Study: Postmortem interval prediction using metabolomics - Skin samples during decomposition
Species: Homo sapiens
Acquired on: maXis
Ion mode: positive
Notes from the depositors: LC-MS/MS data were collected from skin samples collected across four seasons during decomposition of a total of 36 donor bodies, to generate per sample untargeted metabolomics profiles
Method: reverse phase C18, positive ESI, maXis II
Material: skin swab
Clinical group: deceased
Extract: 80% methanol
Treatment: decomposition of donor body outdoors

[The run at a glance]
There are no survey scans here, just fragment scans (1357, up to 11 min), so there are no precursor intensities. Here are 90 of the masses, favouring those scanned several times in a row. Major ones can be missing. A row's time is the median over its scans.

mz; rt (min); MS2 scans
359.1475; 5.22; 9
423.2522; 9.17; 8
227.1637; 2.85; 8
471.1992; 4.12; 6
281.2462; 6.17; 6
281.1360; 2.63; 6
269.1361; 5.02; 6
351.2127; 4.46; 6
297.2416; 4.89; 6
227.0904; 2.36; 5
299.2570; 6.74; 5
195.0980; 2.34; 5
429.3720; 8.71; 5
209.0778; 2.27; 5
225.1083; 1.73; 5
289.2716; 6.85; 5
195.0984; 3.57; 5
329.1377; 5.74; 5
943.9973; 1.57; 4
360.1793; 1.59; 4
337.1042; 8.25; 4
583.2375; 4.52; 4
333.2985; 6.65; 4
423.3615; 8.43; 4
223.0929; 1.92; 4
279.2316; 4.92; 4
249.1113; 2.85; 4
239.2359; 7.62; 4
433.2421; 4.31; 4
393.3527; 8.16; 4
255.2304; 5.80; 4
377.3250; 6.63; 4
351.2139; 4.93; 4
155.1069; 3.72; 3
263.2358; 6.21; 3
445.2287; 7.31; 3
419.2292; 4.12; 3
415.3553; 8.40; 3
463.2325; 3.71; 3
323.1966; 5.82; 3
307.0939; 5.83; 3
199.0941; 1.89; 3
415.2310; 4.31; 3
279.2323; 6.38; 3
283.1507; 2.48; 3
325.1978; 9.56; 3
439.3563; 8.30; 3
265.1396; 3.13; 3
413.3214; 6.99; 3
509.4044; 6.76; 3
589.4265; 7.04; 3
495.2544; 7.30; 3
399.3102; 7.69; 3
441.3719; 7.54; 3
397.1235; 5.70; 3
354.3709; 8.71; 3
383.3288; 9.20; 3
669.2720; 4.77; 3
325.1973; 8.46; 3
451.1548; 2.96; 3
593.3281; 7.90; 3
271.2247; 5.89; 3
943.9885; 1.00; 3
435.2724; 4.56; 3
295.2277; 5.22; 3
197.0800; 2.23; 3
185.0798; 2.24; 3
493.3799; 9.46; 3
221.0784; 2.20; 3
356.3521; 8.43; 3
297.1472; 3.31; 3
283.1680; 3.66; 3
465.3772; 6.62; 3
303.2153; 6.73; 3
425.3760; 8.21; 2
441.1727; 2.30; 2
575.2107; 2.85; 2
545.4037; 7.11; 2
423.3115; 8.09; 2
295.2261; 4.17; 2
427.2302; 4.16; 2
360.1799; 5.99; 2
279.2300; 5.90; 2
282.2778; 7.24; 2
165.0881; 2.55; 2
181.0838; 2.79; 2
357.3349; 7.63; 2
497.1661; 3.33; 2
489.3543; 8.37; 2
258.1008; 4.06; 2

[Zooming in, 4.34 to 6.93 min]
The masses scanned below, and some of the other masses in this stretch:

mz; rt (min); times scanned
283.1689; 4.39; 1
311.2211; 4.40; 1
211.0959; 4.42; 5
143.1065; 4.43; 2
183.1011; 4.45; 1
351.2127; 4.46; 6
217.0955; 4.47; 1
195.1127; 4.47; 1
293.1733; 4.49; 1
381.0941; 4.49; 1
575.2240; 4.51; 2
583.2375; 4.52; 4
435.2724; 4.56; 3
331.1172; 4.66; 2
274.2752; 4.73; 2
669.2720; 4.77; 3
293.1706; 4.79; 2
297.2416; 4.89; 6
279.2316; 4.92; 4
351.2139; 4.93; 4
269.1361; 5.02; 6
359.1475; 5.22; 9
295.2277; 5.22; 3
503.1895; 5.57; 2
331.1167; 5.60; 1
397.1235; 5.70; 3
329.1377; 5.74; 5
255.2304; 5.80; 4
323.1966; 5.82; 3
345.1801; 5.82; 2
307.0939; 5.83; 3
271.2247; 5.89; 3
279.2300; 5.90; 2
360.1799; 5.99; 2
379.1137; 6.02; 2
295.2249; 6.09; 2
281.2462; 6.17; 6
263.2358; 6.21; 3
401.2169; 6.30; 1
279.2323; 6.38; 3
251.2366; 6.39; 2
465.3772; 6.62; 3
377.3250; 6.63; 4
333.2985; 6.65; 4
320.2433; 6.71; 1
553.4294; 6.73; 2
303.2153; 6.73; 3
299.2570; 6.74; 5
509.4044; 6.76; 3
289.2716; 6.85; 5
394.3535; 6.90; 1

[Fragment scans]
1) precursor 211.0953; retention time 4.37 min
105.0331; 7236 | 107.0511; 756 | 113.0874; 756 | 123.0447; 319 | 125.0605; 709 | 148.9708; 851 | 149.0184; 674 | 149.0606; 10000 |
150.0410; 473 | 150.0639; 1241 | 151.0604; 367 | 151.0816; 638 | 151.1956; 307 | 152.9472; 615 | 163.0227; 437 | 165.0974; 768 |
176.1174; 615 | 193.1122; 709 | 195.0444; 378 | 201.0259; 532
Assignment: [M+H]+ of C11H14O4, probably 2-(2-Hydroxyethoxy)ethyl benzoate, O=C(OCCOCCO)c1ccccc1. Class: Benzene and substituted derivatives. A better scan would help confirm this.
Peak formulas, by exact mass: 149.0606: C9H9O2+ (C2H6O2 lost) | 125.0605: C7H9O2+ (C4H6O2 lost) | 105.0331: C7H5O+ benzoyl
Candidates for C11H14O4 [M+H]+, with the chance of each: 2-(2-Hydroxyethoxy)ethyl benzoate, O=C(OCCOCCO)c1ccccc1 77% | none of these 23%

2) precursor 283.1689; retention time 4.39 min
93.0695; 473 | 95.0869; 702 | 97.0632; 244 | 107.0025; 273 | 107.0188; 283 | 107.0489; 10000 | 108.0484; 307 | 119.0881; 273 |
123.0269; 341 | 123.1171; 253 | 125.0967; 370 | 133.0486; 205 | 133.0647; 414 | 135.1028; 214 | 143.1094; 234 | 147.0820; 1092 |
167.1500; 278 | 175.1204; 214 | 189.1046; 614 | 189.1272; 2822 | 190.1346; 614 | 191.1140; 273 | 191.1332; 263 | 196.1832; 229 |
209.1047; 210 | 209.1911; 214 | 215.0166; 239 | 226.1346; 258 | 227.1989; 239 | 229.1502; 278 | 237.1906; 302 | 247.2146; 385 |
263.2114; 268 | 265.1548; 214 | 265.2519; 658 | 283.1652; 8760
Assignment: Candidate ion formulas, none certain: C19H23O2+, score 0.91; C16H27O2S+, score 0.09. Top candidate: [M+H]+ of C19H22O2. Under C19H23O2+: assigned product ions: 189.1272 C13H17O+, 147.0820 C10H11O+, 133.0647 C9H9O+, 107.0489 C7H7O+, 95.0869 C7H11+, 93.0695 C7H9+.

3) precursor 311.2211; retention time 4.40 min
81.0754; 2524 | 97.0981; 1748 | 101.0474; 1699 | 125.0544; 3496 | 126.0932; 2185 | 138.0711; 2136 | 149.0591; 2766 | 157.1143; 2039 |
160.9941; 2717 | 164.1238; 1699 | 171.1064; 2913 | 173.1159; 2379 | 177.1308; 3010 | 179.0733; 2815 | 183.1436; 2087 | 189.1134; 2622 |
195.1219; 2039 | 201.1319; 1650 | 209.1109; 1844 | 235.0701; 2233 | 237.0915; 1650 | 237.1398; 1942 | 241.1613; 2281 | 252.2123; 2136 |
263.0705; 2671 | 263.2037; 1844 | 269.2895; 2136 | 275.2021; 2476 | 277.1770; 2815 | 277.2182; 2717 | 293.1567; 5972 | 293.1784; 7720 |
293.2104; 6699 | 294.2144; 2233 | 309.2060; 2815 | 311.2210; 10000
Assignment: The ion is C18H31O4+. A better scan would help confirm this. Much of the strong signal is not assigned to this ion.

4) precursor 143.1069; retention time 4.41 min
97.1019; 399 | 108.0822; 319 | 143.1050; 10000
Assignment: Ion C8H15O2+, likely [M+H]+ of C8H14O2; structure open. A better scan would help confirm this.
Peak formulas, by exact mass: 143.1050: precursor | 97.1019: C7H13+ (CH2O2 lost)
Candidates for C8H14O2 [M+H]+, with the chance of each: Cyclohexylacetic acid, O=C(O)CC1CCCCC1 29% | 4,5,6-trimethyloxan-2-one, CC1CC(=O)OC(C)C1C 4% | 3-ethyl-5-methyloxan-2-one, CCC1CC(C)COC1=O 3% | none of these 64%

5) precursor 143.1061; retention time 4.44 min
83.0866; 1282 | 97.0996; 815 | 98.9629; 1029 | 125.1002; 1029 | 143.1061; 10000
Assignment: Ion C8H15O2+, likely [M+H]+ of C8H14O2; structure open.
Peak formulas, by exact mass: 143.1061: precursor | 97.0996: C7H13+ (CH2O2 lost) | 83.0866: C6H11+ (C2H4O2 lost)
Candidates for C8H14O2 [M+H]+, with the chance of each: Cyclohexylacetic acid, O=C(O)CC1CCCCC1 25% | CCCC1CCCC(=O)O1 8% | 3-hydroxy-4,4-dimethylhex-5-en-2-one, C=CC(C)(C)C(O)C(C)=O 8% | gamma-Octanolactone, CCCCC1CCC(=O)O1 5% | none of these 54%

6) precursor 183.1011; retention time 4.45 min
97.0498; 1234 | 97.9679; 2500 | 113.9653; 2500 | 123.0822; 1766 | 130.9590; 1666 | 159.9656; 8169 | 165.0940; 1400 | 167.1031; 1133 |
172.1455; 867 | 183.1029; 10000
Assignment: Ion formula probably C10H15O3+. A better scan would help confirm this. Much of the strong signal is not assigned to this ion.

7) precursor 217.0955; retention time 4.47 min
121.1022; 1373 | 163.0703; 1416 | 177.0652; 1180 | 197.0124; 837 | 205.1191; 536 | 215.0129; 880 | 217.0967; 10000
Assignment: Ion formula probably C8H19NaO3P+. Another ion of the same compound would help confirm this.

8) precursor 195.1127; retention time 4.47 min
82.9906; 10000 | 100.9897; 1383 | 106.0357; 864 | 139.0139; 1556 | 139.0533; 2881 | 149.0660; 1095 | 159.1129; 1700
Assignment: Ion C8H20O3P+, likely [M+H]+ of C8H19O3P; structure open. A better scan would help confirm this.
Peak formulas, by exact mass: 139.0533: C4H12O3P+ (C4H8 lost) | 82.9906: H4O3P+
Candidates for C8H19O3P [M+H]+, with the chance of each: dibutyl hydrogen phosphite, CCCCOP(O)OCCCC 10% | none of these 90%

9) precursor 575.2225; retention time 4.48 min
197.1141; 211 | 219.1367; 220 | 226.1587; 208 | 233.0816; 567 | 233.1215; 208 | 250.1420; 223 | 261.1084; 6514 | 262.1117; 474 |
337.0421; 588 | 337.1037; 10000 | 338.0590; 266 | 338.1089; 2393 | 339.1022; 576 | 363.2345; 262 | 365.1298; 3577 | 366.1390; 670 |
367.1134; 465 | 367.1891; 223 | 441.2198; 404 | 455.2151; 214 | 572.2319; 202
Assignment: Ion C31H36NaO9+, likely [M+Na]+ of C31H36O9; structure open.
Peak formulas, by exact mass: 367.1134: C19H20NaO6+ | 261.1084: C13H18NaO4+ | 233.0816: C13H13O4+

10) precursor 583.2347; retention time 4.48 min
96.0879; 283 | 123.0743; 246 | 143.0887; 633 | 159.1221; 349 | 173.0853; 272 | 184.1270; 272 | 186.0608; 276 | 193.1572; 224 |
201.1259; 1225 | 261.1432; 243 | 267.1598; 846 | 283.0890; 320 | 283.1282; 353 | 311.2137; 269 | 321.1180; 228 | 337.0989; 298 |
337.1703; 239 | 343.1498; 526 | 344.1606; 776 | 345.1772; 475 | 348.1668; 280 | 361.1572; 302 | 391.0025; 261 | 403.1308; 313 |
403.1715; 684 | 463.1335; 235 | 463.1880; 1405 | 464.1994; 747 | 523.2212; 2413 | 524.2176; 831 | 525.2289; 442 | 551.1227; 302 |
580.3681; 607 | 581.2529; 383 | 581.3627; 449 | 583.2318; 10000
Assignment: Ion formula probably C26H40NaO13+.
Peak formulas, by exact mass: 583.2318: precursor | 403.1715: C20H28NaO7+ | 345.1772: C13H29O10+ | 343.1498: C18H24NaO5+ | 337.0989: C9H21O13+ | 283.1282: C16H20NaO3+

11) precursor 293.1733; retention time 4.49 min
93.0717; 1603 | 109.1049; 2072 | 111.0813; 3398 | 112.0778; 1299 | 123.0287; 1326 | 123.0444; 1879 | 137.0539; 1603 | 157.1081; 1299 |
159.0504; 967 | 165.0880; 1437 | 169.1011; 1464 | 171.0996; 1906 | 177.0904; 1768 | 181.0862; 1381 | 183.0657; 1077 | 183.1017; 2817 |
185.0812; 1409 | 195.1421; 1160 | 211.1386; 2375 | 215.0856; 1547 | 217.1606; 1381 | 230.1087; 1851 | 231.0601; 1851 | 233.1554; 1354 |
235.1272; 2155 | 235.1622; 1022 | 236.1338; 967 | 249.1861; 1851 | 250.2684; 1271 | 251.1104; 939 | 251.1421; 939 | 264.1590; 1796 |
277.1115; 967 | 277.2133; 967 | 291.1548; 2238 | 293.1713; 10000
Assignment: Ion formula probably C17H25O4+. A better scan would help confirm this.

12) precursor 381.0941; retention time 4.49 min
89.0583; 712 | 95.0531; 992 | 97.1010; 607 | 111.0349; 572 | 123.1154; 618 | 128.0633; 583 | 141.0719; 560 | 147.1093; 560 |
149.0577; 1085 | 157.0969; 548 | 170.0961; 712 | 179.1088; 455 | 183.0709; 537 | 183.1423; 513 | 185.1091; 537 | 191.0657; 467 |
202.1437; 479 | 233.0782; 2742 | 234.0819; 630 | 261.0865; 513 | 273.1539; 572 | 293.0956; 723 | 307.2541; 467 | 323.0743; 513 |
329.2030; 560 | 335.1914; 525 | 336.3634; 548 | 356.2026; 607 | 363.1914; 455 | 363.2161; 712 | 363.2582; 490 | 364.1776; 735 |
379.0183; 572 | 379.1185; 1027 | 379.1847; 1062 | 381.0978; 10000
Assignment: Small ions: 97.1010 C7H13+, 89.0583 C4H9O2+. Possible markers: 89.0583 (polyethylene glycol unit).

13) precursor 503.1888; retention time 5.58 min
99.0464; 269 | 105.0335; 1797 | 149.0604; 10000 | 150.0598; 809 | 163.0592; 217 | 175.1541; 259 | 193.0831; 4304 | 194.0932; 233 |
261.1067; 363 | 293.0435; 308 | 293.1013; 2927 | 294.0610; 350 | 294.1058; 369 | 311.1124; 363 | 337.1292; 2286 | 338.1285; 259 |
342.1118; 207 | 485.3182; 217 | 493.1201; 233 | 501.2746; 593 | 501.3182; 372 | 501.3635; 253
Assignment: Ion C26H31O10+, likely [M+H]+ of C26H30O10; structure open.
Peak formulas, by exact mass: 337.1292: C17H21O7+ | 293.1013: C15H17O6+ | 149.0604: C9H9O2+ | 105.0335: C7H5O+
Candidates for C26H30O10 [M+H]+, with the chance of each: O=C(CCC(=O)OCCOCCOC(=O)c1ccccc1)OCCOCCOC(=O)c1ccccc1 (in silico) 22% | none of these 78%

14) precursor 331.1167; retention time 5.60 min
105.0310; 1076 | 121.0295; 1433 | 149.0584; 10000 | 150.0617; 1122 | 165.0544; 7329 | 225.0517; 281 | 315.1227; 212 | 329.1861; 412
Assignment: Ion C18H19O6+, likely [M+H]+ of C18H18O6; structure open.
Peak formulas, by exact mass: 165.0544: C9H9O3+ | 149.0584: C9H9O2+ | 121.0295: C7H5O2+
Candidates for C18H18O6 [M+H]+, with the chance of each: O=C(OCCOCCOC(=O)c1ccc(O)cc1)c1ccccc1 (in silico) 15% | O=C(OCCOCCOC(=O)c1ccccc1O)c1ccccc1 (in silico) 3% | none of these 82%

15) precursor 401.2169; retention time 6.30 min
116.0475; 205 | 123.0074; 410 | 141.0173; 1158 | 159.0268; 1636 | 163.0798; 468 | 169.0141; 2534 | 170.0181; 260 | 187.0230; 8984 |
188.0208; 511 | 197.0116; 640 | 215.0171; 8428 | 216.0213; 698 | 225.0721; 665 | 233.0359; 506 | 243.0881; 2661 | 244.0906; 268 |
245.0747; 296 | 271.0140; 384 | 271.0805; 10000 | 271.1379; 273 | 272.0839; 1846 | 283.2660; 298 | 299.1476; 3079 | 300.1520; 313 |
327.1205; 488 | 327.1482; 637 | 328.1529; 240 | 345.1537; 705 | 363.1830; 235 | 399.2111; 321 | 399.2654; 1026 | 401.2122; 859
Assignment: Ion C20H33O8+, likely [M+H]+ of C20H32O8; structure open. Class: Carboxylic acids and derivatives.
Peak formulas, by exact mass: 345.1537: C16H25O8+ (C4H8 lost) | 299.1476: C15H23O6+ | 271.0805: C12H15O7+ | 243.0881: C11H15O6+ | 215.0171: C8H7O7+ | 187.0230: C7H7O6+ | 169.0141: C7H5O5+ | 141.0173: C6H5O4+

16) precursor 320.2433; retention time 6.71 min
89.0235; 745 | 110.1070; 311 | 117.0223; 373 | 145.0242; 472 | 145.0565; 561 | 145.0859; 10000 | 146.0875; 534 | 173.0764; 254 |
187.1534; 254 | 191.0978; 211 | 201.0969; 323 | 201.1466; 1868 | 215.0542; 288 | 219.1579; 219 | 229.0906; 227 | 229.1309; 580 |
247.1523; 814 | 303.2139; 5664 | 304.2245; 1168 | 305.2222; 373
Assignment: Ion C16H34NO5+, likely [M+NH4]+ of C16H30O5; structure open.
Peak formulas, by exact mass: 303.2139: C16H31O5+ (NH3 lost) | 247.1523: C12H23O5+ (C4H11N lost) | 201.1466: C11H21O3+ | 145.0859: C7H13O3+ | 89.0235: C3H5O3+

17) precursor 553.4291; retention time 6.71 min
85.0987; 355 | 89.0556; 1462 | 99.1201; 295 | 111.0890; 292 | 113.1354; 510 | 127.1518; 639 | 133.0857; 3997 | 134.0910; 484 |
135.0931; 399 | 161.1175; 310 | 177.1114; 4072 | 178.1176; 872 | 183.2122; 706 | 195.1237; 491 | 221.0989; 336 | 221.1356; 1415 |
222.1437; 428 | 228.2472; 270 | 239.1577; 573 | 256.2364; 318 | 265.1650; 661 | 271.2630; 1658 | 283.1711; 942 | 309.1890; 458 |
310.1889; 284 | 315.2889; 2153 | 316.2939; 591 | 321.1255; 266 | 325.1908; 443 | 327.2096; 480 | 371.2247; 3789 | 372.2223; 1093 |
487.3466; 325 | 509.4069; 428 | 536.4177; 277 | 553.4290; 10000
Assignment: Ion C29H61O9+, likely [M+H]+ of C29H60O9; structure open. Class: Organooxygen compounds.
Peak formulas, by exact mass: 553.4290: precursor | 509.4069: C27H57O8+ (C2H4O lost) | 371.2247: C16H35O9+ | 315.2889: C19H39O3+ | 309.1890: C14H29O7+ | 271.2630: C17H35O2+ | 265.1650: C12H25O6+ | 195.1237: C8H19O5+ | 183.2122: C13H27+ | 177.1114: C8H17O4+ | 161.1175: C8H17O3+ | 133.0857: C6H13O3+
Candidates for C29H60O9 [M+H]+, with the chance of each: CCCCCCCCCCCCCOCCOCCOCCOCCOCCOCCOCCOCCO 36% | CC(C)CCCCCCCCCCOCCOCCOCCOCCOCCOCCOCCOCCO 5% | none of these 59%

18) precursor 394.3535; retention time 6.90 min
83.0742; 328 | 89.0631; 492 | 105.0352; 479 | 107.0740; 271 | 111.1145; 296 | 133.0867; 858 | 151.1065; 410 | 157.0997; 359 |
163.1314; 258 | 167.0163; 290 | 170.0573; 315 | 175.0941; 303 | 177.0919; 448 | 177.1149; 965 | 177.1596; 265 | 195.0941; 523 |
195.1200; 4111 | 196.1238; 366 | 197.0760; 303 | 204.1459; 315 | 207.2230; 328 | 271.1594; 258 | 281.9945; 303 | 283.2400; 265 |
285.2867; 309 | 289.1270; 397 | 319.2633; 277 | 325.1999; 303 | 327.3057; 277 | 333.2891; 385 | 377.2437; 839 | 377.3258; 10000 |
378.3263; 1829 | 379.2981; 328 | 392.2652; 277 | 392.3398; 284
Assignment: Ion C21H48NO5+, likely [M+NH4]+ of C21H44O5; structure open. Class: Organooxygen compounds.
Peak formulas, by exact mass: 377.3258: C21H45O5+ (NH3 lost)
Candidates for C21H44O5 [M+NH4]+, with the chance of each: 2-[2-[2-(2-tridecoxyethoxy)ethoxy]ethoxy]ethanol, CCCCCCCCCCCCCOCCOCCOCCOCCO 24% | 2-[2-[2-[2-(11-methyldodecoxy)ethoxy]ethoxy]ethoxy]ethanol, CC(C)CCCCCCCCCCOCCOCCOCCOCCO 10% | CCCCCCCCCC(C)CCOCCOCCOCCOCCO (in silico) 3% | none of these 63%

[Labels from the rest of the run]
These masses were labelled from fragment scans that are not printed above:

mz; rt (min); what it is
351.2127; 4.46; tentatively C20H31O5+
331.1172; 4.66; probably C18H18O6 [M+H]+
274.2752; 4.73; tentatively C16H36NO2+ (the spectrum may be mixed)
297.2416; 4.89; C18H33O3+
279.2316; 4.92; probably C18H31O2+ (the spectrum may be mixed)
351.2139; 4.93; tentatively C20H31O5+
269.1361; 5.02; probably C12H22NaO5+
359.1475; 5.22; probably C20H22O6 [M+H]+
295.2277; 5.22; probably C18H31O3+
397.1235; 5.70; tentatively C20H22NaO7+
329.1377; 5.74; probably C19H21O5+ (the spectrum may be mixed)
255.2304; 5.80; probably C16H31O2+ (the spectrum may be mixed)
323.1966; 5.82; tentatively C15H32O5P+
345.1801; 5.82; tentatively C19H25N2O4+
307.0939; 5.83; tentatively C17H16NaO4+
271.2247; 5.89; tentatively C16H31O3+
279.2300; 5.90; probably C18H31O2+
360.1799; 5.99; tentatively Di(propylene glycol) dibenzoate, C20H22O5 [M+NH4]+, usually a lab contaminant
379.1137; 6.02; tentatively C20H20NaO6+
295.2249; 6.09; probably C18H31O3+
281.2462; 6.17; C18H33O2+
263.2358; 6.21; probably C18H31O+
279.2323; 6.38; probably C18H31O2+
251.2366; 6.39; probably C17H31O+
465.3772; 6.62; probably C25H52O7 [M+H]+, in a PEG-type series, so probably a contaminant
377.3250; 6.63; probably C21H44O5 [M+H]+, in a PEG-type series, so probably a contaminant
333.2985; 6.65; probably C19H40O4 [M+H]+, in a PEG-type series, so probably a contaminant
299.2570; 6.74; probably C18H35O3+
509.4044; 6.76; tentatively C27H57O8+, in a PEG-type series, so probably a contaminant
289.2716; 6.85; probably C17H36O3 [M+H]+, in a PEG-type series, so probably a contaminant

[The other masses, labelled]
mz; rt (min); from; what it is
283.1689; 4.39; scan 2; unassigned
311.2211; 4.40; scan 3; probably C18H31O4+ (the spectrum may be mixed)
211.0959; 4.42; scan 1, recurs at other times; likely 2-(2-Hydroxyethoxy)ethyl benzoate, C11H14O4 [M+H]+, usually a lab contaminant (perhaps background, or a peak's tail)
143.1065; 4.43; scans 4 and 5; probably C8H14O2 [M+H]+
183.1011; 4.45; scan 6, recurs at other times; tentatively C10H15O3+ (the spectrum may be mixed) (perhaps background, or a peak's tail)
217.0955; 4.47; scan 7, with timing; probably [M+Na]+ of the molecule that gives 195.1127 (C8H19O3P)
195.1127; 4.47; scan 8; probably C8H19O3P [M+H]+
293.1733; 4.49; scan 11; tentatively C17H25O4+
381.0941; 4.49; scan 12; unassigned
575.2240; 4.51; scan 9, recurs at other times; probably C31H36O9 [M+Na]+ (perhaps background, or a peak's tail)
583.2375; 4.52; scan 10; tentatively C26H40NaO13+
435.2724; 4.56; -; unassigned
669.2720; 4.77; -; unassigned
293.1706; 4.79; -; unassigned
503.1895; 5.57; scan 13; probably C26H30O10 [M+H]+
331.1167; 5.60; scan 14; probably C18H18O6 [M+H]+
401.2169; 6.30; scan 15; probably C20H32O8 [M+H]+
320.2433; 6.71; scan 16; probably C16H30O5 [M+NH4]+
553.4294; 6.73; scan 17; probably C29H60O9 [M+H]+, in a PEG-type series, so probably a contaminant
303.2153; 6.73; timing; probably [M+H]+ of the molecule that gives 320.2433 (C16H30O5)
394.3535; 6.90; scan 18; probably C21H44O5 [M+NH4]+, in a PEG-type series, so probably a contaminant

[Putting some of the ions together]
- At 4.47 min, 2 masses probably come from one molecule, C8H19O3P: 195.1127 [M+H]+ and 217.0955 [M+Na]+.
- At 6.71 min, 2 masses probably come from one molecule, C16H30O5: 320.2433 [M+NH4]+ and 303.2153 [M+H]+.